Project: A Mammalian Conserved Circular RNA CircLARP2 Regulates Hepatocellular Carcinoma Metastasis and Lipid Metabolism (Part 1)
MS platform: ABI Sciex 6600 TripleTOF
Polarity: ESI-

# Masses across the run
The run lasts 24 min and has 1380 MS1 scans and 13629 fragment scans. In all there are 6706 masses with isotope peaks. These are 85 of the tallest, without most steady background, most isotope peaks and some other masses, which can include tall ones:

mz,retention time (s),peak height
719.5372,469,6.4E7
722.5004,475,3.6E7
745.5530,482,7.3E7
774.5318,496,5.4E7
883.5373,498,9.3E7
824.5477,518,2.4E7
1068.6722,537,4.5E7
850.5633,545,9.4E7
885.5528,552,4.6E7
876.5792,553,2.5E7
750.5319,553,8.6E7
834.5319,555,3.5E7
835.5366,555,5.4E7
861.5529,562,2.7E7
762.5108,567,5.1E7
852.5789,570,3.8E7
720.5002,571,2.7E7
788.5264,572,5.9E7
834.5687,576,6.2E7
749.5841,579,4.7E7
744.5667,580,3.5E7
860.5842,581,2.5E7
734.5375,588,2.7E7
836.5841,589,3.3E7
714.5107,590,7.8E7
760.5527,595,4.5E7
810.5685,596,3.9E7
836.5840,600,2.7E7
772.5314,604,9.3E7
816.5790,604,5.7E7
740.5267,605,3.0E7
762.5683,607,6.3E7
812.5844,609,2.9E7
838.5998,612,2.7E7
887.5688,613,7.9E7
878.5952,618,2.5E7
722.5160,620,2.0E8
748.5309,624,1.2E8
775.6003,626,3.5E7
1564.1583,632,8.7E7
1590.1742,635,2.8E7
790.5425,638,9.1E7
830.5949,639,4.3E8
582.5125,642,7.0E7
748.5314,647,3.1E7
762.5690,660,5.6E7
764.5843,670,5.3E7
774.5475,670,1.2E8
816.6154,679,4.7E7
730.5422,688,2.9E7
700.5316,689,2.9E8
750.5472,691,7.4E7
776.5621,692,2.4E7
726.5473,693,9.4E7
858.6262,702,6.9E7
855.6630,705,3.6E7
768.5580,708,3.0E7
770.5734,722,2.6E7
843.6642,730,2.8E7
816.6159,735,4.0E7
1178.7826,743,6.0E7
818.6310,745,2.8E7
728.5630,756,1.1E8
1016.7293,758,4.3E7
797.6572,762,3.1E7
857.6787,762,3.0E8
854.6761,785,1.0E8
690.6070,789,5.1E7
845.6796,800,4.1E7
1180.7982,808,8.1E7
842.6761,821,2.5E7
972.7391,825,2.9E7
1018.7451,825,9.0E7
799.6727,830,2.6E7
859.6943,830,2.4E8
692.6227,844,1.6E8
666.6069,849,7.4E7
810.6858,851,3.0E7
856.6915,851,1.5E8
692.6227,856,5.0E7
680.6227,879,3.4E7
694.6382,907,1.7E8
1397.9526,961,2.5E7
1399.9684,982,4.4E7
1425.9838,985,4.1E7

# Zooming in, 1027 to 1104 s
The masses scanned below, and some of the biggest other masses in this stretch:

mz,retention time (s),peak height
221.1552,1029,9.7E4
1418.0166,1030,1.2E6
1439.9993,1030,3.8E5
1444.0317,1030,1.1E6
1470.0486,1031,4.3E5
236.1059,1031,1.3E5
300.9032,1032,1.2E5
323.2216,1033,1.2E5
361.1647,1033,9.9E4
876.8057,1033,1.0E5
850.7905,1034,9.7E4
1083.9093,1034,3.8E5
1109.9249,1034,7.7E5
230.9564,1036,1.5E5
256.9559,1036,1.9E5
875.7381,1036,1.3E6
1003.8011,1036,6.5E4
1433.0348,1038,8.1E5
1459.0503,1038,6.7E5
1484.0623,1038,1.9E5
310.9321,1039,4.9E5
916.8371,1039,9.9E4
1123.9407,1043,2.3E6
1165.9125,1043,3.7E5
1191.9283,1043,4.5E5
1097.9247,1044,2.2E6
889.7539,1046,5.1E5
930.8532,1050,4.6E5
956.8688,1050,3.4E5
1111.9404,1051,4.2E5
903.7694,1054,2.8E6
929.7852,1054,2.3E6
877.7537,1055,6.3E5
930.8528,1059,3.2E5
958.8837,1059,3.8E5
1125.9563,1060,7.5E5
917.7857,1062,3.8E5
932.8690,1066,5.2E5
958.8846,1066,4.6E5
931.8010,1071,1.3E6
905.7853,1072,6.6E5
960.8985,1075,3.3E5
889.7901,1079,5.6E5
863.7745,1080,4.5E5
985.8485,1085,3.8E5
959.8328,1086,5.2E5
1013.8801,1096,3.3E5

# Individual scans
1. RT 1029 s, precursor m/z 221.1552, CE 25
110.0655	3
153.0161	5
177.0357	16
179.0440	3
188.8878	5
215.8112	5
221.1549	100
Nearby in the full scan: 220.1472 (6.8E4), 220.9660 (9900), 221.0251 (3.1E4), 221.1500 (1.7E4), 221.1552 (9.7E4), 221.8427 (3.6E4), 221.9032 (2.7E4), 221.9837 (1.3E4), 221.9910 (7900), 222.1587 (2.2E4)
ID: Ion formula C14H21O2-; adduct and structure open. May be an in-source fragment.

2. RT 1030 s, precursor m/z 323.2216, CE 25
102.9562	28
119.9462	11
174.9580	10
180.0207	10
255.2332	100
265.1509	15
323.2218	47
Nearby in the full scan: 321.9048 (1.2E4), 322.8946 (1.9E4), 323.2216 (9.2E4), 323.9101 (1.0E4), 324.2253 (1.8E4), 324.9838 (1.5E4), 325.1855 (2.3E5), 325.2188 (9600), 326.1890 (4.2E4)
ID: Ion formula probably C17H32NaO4-. Another ion of the same compound would help confirm this. Confidence 0.90.
Peaks:
  m/z 255.2332 C16H31O2- loss of CHNaO2
  m/z 323.2218 C17H32NaO4- (precursor)

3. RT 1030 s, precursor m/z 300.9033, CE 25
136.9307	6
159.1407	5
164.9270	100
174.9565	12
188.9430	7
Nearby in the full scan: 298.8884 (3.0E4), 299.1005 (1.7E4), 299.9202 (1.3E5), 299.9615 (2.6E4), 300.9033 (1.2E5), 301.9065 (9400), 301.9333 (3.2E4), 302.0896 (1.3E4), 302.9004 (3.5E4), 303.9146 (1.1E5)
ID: Likely inorganic or metal-containing ion. Confidence 0.80.

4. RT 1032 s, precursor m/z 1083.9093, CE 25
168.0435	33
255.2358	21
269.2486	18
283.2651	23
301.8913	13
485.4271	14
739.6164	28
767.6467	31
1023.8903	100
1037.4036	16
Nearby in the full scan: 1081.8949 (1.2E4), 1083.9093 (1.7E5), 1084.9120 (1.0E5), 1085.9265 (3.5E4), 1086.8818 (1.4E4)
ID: C63H124N2O9P-; most likely C62H123N2O7P as [M+HCOO]-. No structure assigned. Confidence 0.73.
Peaks:
  m/z 168.0435 C4H11NO4P-
  m/z 269.2486 C17H33O2-
  m/z 283.2651 C18H35O2-
  m/z 739.6164 C43H84N2O5P-
  m/z 767.6467 C45H88N2O5P-
  m/z 1023.8903 C61H120N2O7P- loss of C2H4O2

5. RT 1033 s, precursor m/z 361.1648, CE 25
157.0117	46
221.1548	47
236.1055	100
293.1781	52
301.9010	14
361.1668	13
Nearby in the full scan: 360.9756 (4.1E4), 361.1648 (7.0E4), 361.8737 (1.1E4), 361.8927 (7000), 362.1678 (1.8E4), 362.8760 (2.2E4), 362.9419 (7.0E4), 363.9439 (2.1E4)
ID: C18H26NaO6-; most likely C17H26O4 as [M-H+HCOONa]-. No structure assigned. Another ion of the same compound would help confirm this. Confidence 0.90.
Peaks:
  m/z 157.0117 C4H6NaO5-
  m/z 221.1548 C14H21O2- loss of C4H5NaO4
  m/z 236.1055 C13H16O4-•
  m/z 361.1668 C18H26NaO6- (precursor)

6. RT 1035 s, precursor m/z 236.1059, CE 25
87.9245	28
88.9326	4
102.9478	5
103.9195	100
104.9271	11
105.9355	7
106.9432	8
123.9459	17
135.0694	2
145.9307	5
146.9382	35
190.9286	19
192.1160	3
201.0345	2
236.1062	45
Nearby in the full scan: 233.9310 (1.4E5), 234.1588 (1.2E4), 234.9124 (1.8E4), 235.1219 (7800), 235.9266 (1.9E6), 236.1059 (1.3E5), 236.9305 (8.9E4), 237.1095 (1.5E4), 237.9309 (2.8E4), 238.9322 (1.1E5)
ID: Likely inorganic or metal-containing ion. Confidence 0.80. The spectrum may be mixed.

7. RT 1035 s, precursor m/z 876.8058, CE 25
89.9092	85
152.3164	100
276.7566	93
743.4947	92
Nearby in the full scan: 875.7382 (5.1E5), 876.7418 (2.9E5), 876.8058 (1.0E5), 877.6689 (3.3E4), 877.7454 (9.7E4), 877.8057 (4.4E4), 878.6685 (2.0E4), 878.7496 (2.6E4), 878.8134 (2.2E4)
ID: Ion formula probably C55H106NO6-. A better scan would help confirm this. Some main peaks are unassigned, so the spectrum may be mixed. The spectrum may be mixed.

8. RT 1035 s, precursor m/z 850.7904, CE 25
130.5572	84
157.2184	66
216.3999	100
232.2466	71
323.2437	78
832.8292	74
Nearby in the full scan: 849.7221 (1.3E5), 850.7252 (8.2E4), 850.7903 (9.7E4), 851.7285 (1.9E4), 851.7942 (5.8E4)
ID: Ion formula probably C53H104NO6-. Some main peaks are unassigned, so the spectrum may be mixed.

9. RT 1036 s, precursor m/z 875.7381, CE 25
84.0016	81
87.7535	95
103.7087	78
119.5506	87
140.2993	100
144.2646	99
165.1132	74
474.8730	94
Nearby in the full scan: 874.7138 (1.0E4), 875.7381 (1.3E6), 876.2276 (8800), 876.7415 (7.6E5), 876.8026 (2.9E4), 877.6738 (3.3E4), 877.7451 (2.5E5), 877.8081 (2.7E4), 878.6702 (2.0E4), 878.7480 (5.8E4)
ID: Ion formula probably C54H99O8-. Some main peaks are unassigned, so the spectrum may be mixed.

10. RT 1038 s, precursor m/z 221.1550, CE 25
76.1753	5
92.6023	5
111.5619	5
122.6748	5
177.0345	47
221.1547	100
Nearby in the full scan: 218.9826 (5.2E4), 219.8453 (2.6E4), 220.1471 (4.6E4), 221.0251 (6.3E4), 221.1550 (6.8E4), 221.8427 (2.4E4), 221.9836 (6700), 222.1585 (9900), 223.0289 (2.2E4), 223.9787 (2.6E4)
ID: Ion formula C14H21O2-; adduct and structure open. May be an in-source fragment.

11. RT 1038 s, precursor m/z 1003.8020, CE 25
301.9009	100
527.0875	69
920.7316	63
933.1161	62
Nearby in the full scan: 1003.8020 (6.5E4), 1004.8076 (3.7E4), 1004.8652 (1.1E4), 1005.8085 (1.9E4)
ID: Ion formula probably C64H107O8-. Some main peaks are unassigned, so the spectrum may be mixed.

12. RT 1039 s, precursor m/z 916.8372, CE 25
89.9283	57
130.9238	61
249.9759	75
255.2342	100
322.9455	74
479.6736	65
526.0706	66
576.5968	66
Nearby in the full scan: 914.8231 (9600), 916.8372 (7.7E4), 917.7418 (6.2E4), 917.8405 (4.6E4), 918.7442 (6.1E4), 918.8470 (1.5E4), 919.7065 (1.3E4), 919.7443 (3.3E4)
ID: Ion formula probably C58H110NO6-. Some main peaks are unassigned, so the spectrum may be mixed.

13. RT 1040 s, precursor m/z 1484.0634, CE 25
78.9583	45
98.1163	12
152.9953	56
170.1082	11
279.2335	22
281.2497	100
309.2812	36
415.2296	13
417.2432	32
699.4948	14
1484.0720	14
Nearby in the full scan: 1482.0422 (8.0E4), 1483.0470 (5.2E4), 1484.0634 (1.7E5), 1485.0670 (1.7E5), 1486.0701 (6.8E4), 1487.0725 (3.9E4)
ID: C83H153O17P2-; most likely C83H154O17P2 as [M-H]-. No structure assigned. Confidence 0.71. Class: Glycerophospholipids.
Peaks:
  m/z 78.9583 O3P-
  m/z 152.9953 C3H6O5P-
  m/z 279.2335 C18H31O2-
  m/z 281.2497 C18H33O2-
  m/z 309.2812 C20H37O2-
  m/z 415.2296 C28H31O3-
  m/z 417.2432 C21H38O6P-
  m/z 1484.0720 C83H153O17P2- (precursor)

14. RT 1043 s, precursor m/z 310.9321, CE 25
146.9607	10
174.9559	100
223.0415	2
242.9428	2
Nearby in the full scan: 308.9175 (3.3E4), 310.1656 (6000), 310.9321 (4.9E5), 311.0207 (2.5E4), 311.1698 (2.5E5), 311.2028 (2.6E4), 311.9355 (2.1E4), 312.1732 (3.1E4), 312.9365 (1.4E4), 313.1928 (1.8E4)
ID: Likely inorganic or metal-containing ion. Confidence 0.80.

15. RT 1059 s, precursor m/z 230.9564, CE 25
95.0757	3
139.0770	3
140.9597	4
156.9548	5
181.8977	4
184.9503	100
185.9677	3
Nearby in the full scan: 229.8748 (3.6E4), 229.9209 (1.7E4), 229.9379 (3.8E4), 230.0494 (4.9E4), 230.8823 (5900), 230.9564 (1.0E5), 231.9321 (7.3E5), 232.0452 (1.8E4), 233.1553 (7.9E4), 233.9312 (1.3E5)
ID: Likely inorganic or metal-containing ion. Confidence 0.80.

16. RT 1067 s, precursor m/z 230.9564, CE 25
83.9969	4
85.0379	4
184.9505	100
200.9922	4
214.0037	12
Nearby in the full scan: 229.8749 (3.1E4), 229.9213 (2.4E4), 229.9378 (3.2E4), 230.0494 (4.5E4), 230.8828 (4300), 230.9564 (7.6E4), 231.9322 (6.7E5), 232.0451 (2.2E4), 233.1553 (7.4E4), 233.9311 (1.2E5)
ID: Likely inorganic or metal-containing ion. A better scan would help confirm this. Confidence 0.78.

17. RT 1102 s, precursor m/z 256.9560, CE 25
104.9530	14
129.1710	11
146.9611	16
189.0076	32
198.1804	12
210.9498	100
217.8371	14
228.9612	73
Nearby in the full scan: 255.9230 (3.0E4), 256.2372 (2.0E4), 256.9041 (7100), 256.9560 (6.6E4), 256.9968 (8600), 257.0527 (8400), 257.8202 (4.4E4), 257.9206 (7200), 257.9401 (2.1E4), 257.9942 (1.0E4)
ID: Likely inorganic or metal-containing ion. Confidence 0.80.

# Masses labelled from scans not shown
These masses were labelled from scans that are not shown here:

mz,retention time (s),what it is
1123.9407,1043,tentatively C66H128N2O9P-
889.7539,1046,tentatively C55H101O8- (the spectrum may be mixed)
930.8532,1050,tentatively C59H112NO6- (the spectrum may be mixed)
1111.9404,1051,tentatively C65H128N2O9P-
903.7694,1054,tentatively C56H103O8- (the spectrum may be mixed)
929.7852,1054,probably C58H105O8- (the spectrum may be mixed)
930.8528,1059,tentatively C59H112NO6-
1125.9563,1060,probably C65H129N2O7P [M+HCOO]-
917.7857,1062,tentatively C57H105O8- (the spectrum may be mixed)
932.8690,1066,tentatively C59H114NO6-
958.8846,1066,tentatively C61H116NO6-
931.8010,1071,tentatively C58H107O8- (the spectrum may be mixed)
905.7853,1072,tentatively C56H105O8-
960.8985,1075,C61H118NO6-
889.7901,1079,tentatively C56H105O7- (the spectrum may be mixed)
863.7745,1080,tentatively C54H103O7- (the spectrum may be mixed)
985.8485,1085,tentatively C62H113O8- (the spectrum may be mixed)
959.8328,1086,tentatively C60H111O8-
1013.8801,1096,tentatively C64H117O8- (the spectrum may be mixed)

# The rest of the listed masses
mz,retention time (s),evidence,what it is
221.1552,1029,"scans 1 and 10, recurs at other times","probably C14H21O2- (perhaps background, or a peak's tail)"
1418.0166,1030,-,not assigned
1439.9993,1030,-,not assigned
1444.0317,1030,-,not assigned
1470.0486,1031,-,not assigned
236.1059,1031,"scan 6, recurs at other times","probably an inorganic or metal-containing ion (perhaps background, or a peak's tail)"
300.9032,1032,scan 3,probably an inorganic or metal-containing ion
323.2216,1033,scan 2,tentatively C17H32NaO4-
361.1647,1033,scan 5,probably C17H26O4 [M-H+HCOONa]-
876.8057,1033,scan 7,tentatively C55H106NO6- (the spectrum may be mixed)
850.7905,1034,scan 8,tentatively C53H104NO6- (the spectrum may be mixed)
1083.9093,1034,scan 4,probably C62H123N2O7P [M+HCOO]-
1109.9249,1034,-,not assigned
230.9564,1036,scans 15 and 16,probably an inorganic or metal-containing ion
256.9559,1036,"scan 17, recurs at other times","probably an inorganic or metal-containing ion (perhaps background, or a peak's tail)"
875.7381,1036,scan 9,tentatively C54H99O8- (the spectrum may be mixed)
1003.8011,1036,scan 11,tentatively C64H107O8- (the spectrum may be mixed)
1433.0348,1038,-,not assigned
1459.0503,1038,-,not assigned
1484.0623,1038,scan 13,probably C83H154O17P2 [M-H]-
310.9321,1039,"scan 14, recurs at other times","probably an inorganic or metal-containing ion (perhaps background, or a peak's tail)"
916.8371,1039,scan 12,tentatively C58H110NO6- (the spectrum may be mixed)
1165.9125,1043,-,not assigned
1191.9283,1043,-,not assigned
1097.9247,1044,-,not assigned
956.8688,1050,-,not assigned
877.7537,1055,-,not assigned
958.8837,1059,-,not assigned